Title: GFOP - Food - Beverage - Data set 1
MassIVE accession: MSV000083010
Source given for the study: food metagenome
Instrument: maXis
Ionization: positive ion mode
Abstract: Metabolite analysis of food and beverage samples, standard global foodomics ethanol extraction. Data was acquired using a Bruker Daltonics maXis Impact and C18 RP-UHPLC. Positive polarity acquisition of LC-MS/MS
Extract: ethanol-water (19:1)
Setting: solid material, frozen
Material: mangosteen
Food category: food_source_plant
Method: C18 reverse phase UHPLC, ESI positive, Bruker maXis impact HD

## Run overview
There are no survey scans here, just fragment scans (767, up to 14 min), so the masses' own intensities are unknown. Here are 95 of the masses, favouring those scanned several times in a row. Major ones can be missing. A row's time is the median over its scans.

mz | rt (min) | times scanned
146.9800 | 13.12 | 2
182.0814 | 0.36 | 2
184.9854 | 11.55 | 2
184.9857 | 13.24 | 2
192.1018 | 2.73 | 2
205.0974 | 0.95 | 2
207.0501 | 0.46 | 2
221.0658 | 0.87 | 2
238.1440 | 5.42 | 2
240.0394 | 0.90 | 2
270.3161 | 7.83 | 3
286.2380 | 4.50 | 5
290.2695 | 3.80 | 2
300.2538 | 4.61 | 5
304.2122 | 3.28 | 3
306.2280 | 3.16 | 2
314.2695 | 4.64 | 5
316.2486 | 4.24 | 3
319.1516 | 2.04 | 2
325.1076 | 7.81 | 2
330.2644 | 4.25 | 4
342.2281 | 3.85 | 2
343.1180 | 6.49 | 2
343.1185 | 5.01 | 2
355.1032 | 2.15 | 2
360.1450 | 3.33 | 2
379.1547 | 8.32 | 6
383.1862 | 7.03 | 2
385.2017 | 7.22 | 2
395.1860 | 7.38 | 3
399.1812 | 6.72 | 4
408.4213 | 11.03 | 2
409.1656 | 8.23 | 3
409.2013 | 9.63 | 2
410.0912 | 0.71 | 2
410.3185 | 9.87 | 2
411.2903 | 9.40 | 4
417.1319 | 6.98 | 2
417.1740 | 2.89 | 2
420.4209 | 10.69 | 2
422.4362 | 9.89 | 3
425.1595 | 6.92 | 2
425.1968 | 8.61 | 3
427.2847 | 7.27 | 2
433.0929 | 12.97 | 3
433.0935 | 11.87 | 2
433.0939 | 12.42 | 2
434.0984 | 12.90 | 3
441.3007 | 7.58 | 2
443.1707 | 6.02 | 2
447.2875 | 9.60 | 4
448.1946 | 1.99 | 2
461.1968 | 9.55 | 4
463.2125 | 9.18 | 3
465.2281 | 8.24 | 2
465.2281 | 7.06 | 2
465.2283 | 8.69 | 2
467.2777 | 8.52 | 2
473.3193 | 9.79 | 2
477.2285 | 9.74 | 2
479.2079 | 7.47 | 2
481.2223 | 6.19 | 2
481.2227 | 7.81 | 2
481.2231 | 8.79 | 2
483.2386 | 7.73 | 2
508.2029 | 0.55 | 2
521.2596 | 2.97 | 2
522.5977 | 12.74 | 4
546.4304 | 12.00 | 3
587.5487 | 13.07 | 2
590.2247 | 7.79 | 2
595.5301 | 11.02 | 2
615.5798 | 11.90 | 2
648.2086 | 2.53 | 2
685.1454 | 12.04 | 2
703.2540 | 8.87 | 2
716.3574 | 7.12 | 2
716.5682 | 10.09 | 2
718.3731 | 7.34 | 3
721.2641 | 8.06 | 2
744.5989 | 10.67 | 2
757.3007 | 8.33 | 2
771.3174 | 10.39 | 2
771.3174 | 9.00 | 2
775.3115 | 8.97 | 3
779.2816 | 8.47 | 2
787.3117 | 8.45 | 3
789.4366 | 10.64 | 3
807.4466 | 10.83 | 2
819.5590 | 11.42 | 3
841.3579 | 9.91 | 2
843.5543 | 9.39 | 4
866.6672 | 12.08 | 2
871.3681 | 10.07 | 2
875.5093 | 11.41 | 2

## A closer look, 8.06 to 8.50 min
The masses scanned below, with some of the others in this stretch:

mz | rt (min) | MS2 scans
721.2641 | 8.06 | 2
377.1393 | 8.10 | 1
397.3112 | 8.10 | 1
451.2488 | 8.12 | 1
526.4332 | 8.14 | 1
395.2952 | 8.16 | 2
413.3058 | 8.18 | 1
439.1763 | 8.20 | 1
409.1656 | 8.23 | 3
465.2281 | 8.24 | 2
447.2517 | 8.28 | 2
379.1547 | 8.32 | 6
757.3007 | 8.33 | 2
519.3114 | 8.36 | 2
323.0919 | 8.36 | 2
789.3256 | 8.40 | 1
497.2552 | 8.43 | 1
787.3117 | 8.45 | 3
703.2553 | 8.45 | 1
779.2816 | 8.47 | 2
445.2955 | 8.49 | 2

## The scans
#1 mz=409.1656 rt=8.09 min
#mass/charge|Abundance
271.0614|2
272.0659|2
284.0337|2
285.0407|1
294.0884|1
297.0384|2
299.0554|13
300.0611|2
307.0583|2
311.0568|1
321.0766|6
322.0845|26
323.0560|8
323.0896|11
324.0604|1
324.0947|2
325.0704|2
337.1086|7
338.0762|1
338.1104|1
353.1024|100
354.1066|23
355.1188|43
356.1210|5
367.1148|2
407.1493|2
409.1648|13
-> C24H25O6+; most likely C24H24O6 as [M+H]+. No structure assigned. Estimated probability 0.91.
Peak formulas, by exact mass: 299.0554 = C16H11O6+; 321.0766 = C19H13O5+ loss of C5H12O; 322.0845 = C19H14O5+•; 323.0560 = C18H11O6+ loss of C6H14; 353.1024 = C20H17O6+ loss of C4H8; 355.1188 = C20H19O6+ loss of C4H6; 409.1648 = precursor
Chance of each structure for C24H26O7 [M+H-H2O]+: COc1c(O)cc2oc3cc4c(c(O)c3c(=O)c2c1CC=C(C)C)CC(O)C(C)(C)O4 6%; COc1c(O)cc2oc3cc(O)c(CC=C(C)CO)c(O)c3c(=O)c2c1CC=C(C)C 5%; not listed 89%

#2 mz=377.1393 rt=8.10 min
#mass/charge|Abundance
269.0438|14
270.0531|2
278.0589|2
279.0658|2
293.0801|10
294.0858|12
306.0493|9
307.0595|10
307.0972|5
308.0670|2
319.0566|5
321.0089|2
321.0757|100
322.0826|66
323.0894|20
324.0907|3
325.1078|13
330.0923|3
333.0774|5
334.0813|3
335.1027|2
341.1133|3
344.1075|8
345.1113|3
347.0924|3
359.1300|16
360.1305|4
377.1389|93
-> Tentative composition C23H21O5+. Estimated probability 0.53.
Peak formulas, by exact mass: 269.0438 = C15H9O5+; 293.0801 = C18H13O4+ loss of C5H8O; 307.0595 = C18H11O5+ loss of C5H10; 307.0972 = C19H15O4+ loss of C4H6O; 321.0757 = C19H13O5+ loss of C4H8; 322.0826 = C19H14O5+•; 325.1078 = C19H17O5+ loss of C4H4; 377.1389 = precursor

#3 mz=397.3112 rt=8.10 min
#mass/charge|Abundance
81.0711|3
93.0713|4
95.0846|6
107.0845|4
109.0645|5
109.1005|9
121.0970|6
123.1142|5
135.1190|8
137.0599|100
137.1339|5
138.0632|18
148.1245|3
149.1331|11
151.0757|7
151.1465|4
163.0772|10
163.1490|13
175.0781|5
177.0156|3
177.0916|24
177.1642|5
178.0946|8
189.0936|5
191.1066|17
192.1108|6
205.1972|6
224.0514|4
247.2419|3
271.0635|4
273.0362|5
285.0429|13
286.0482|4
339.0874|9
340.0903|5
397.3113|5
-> Candidate ion formulas, none certain: C27H41O2+, score 0.74. Under C27H41O2+: assigned product ions: 191.1066 C12H15O2+, 177.1642 C13H21+, 177.0916 C11H13O2+, 163.1490 C12H19+, 151.0757 C9H11O2+, 149.1331 C11H17+, 137.0599 C8H9O2+, 109.1005 C8H13+, 109.0645 C7H9O+, 95.0846 C7H11+. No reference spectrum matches.

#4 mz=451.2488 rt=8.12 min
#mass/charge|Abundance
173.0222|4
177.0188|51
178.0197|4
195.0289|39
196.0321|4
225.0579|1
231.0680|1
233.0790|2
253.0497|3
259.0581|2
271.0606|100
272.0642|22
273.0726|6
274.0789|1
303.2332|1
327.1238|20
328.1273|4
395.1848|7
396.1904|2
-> The ion is C28H35O5+. Estimated probability 0.95.
Peak formulas, by exact mass: 177.0188 = C9H5O4+; 195.0289 = C9H7O5+; 271.0606 = C15H11O5+; 327.1238 = C19H19O5+; 395.1848 = C24H27O5+ loss of C4H8

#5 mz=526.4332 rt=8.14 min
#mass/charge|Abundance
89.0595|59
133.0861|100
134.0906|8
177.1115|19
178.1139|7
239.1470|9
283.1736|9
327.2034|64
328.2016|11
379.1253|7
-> C27H60NO8+; most likely C27H56O8 as [M+NH4]+. No structure assigned. A better scan would help confirm this. Estimated probability 0.73.
Chance of each structure for C27H56O8 [M+NH4]+: CCCCCCCCCCCCCOCCOCCOCCOCCOCCOCCOCCO 13%; CC(C)CCCCCCCCCCOCCOCCOCCOCCOCCOCCOCCO 11%; not listed 76%

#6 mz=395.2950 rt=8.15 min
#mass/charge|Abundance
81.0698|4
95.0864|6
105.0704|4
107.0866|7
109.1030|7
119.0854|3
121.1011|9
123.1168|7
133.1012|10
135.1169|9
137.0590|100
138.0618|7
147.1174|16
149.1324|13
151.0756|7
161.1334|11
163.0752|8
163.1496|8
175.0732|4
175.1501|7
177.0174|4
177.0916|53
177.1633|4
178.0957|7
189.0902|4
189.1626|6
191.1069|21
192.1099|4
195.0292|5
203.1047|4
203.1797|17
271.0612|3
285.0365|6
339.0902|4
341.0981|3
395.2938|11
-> Tentative composition C27H39O2+. Estimated probability 0.88. Likely class: Prenol lipids.
Peak formulas, by exact mass: 95.0864 = C7H11+; 105.0704 = C8H9+; 121.1011 = C9H13+; 123.1168 = C9H15+; 133.1012 = C10H13+; 135.1169 = C10H15+; 137.0590 = C8H9O2+; 147.1174 = C11H15+; 149.1324 = C11H17+; 151.0756 = C9H11O2+; 161.1334 = C12H17+; 163.0752 = C10H11O2+; 177.0916 = C11H13O2+; 191.1069 = C12H15O2+; 203.1797 = C15H23+; 395.2938 = precursor

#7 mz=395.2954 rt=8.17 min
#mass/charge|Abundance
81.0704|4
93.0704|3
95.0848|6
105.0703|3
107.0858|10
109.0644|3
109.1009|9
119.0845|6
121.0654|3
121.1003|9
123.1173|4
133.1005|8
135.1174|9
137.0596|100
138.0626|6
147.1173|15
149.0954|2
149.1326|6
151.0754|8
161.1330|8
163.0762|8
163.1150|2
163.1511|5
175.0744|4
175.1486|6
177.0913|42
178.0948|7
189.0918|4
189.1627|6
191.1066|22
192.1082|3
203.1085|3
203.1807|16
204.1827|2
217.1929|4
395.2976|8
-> Tentative composition C27H39O2+. Estimated probability 0.88.
Peak formulas, by exact mass: 81.0704 = C6H9+; 95.0848 = C7H11+; 107.0858 = C8H11+; 109.1009 = C8H13+; 121.1003 = C9H13+; 123.1173 = C9H15+; 133.1005 = C10H13+; 135.1174 = C10H15+; 137.0596 = C8H9O2+; 147.1173 = C11H15+; 149.1326 = C11H17+; 151.0754 = C9H11O2+; 161.1330 = C12H17+; 163.0762 = C10H11O2+; 175.0744 = C11H11O2+; 175.1486 = C13H19+; 177.0913 = C11H13O2+; 191.1066 = C12H15O2+; 395.2976 = precursor

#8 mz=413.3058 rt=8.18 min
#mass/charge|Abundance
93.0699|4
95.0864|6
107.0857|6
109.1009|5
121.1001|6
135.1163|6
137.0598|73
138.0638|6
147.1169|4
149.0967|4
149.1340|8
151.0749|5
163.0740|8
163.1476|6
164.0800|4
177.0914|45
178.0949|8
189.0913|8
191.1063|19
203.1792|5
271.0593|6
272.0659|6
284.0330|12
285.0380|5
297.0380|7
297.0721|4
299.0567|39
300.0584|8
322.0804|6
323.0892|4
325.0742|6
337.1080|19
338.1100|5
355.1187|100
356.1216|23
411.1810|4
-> The ion is C27H41O3+. Some main peaks are unassigned, so the spectrum may be mixed.

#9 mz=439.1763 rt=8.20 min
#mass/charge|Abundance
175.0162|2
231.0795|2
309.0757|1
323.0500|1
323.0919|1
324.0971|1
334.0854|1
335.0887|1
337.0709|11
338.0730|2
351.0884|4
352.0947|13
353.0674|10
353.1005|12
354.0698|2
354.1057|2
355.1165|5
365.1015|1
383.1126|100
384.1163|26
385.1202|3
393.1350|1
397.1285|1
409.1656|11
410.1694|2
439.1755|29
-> C25H27O7+; most likely C25H26O7 as [M+H]+. No structure assigned. Estimated probability 0.73.
Peak formulas, by exact mass: 337.0709 = C19H13O6+; 352.0947 = C20H16O6+•; 353.1005 = C20H17O6+ loss of C5H10O; 355.1165 = C20H19O6+ loss of C5H8O; 383.1126 = C21H19O7+ loss of C4H8; 409.1656 = C24H25O6+ loss of CH2O; 439.1755 = precursor
Chance of each structure for C25H26O7 [M+H]+: CC(C)=CCc1cc(-c2oc3c4c(cc(O)c3c(=O)c2O)OC(C)C4(C)C)cc(O)c1O 20%; Broussonol E, CC(C)=CCc1cc(-c2oc3cc(O)c(CC=C(C)C)c(O)c3c(=O)c2O)cc(O)c1O 4%; not listed 76%

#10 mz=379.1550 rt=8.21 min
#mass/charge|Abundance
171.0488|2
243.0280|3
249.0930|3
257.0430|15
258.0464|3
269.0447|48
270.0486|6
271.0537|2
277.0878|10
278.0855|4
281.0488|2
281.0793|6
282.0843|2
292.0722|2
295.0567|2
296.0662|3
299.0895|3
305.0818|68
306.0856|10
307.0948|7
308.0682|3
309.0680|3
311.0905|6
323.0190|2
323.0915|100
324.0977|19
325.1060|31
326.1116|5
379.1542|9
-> C23H23O5+; most likely C23H22O5 as [M+H]+. No structure assigned. Estimated probability 0.71. Likely class: Benzopyrans.
Peak formulas, by exact mass: 269.0447 = C15H9O5+; 305.0818 = C19H13O4+ loss of C4H10O; 311.0905 = C18H15O5+ loss of C5H8; 323.0915 = C19H15O5+ loss of C4H8; 325.1060 = C19H17O5+ loss of C4H6; 379.1542 = precursor

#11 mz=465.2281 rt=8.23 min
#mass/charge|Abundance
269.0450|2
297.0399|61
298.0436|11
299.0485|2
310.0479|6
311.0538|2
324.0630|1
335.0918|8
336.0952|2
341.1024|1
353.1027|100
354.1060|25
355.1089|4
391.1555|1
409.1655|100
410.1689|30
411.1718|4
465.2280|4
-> C28H33O6+; most likely C28H32O6 as [M+H]+. No structure assigned. Estimated probability 0.98.
Peak formulas, by exact mass: 297.0399 = C16H9O6+; 335.0918 = C20H15O5+; 353.1027 = C20H17O6+; 409.1655 = C24H25O6+ loss of C4H8; 465.2280 = precursor

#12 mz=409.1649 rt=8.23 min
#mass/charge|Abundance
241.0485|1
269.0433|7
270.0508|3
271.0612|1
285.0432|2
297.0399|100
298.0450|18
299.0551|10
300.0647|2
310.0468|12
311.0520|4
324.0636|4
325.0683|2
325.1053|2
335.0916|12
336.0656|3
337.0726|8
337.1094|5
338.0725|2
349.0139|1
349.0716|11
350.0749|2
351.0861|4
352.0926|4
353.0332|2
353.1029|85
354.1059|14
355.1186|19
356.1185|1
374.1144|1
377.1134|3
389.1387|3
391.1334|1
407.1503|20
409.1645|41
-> The ion is C24H25O6+. Estimated probability 0.95.
Peak formulas, by exact mass: 269.0433 = C15H9O5+; 297.0399 = C16H9O6+; 299.0551 = C16H11O6+; 310.0468 = C17H10O6+•; 335.0916 = C20H15O5+ loss of C4H10O; 351.0861 = C20H15O6+ loss of C4H10; 353.1029 = C20H17O6+ loss of C4H8; 355.1186 = C20H19O6+ loss of C4H6; 409.1645 = precursor

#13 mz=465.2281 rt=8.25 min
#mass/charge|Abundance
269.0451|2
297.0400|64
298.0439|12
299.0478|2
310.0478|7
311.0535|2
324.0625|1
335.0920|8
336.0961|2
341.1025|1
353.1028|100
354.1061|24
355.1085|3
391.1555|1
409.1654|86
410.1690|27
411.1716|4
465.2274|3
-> C28H33O6+; most likely C28H32O6 as [M+H]+. No structure assigned. Estimated probability 0.98.
Peak formulas, by exact mass: 297.0400 = C16H9O6+; 335.0920 = C20H15O5+; 353.1028 = C20H17O6+; 409.1654 = C24H25O6+ loss of C4H8; 465.2274 = precursor

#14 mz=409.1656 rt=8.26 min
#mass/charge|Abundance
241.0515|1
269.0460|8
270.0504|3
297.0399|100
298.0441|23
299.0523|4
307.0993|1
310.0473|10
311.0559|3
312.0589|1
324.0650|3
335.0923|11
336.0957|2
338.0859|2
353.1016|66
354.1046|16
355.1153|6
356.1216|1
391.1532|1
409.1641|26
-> C24H25O6+; most likely C24H24O6 as [M+H]+. No structure assigned. Estimated probability 0.84.
Peak formulas, by exact mass: 297.0399 = C16H9O6+; 310.0473 = C17H10O6+•; 335.0923 = C20H15O5+ loss of C4H10O; 353.1016 = C20H17O6+ loss of C4H8; 409.1641 = precursor

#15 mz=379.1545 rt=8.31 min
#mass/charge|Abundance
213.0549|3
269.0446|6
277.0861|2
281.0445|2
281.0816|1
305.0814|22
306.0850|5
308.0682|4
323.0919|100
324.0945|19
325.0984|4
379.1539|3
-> C23H23O5+; most likely C23H22O5 as [M+H]+. No structure assigned. Estimated probability 0.83.
Peak formulas, by exact mass: 269.0446 = C15H9O5+; 305.0814 = C19H13O4+ loss of C4H10O; 323.0919 = C19H15O5+ loss of C4H8; 379.1539 = precursor

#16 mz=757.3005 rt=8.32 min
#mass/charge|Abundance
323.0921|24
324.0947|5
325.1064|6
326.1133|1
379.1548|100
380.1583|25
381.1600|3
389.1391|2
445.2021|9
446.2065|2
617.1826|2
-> Appears at about the same time as scan 10, and the two masses fit one molecule, C23H22O5, as [M+H]+ there and [2M+H]+ here. Without that clue: The ion at 379.1548 would be the monomer if this is a proton-bound dimer. Candidate ion formulas, none certain: C44H46NaO10+, score 0.32. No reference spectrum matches.

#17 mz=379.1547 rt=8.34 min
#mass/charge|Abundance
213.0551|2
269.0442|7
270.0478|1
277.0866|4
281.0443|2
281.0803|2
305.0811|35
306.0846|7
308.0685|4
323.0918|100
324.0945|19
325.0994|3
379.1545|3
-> The ion is C23H23O5+. Estimated probability 0.97.
Peak formulas, by exact mass: 269.0442 = C15H9O5+; 277.0866 = C18H13O3+; 305.0811 = C19H13O4+ loss of C4H10O; 323.0918 = C19H15O5+ loss of C4H8; 379.1545 = precursor

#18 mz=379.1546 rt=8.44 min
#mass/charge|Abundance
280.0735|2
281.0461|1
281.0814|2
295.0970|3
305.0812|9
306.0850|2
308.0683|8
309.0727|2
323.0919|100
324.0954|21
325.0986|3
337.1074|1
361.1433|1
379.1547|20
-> The ion is C23H23O5+. Estimated probability 0.97.
Peak formulas, by exact mass: 305.0812 = C19H13O4+ loss of C4H10O; 323.0919 = C19H15O5+ loss of C4H8; 379.1547 = precursor

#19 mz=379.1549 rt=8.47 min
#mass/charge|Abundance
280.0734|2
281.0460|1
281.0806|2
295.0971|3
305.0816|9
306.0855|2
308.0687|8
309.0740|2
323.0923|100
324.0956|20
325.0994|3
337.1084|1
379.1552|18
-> The ion is C23H23O5+. Estimated probability 0.97. Likely class: Benzopyrans.
Peak formulas, by exact mass: 305.0816 = C19H13O4+ loss of C4H10O; 323.0923 = C19H15O5+ loss of C4H8; 379.1552 = precursor

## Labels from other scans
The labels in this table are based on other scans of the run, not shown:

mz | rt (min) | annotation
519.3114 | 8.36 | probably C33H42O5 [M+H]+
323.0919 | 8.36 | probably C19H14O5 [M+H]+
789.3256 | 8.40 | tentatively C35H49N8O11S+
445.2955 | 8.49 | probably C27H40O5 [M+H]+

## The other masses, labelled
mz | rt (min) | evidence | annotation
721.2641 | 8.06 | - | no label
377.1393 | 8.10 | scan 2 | tentatively C23H21O5+
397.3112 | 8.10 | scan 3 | no label
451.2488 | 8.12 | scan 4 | C28H35O5+
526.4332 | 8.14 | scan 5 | probably C27H56O8 [M+NH4]+
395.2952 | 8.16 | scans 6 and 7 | tentatively C27H39O2+
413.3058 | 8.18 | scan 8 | probably C27H41O3+ (the spectrum may be mixed)
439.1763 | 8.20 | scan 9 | probably C25H26O7 [M+H]+
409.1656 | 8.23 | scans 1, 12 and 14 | probably C24H24O6 [M+H]+
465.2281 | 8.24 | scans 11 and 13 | probably C28H32O6 [M+H]+
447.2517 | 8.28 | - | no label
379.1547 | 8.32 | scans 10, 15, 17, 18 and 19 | probably C23H22O5 [M+H]+
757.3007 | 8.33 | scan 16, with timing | probably [2M+H]+ of the molecule that gives 379.1547 (C23H22O5)
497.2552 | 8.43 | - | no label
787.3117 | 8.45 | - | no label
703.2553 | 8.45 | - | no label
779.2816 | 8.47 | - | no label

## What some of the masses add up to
- At 8.32 min, 2 masses probably come from one molecule, C23H22O5: 379.1547 [M+H]+ and 757.3007 [2M+H]+.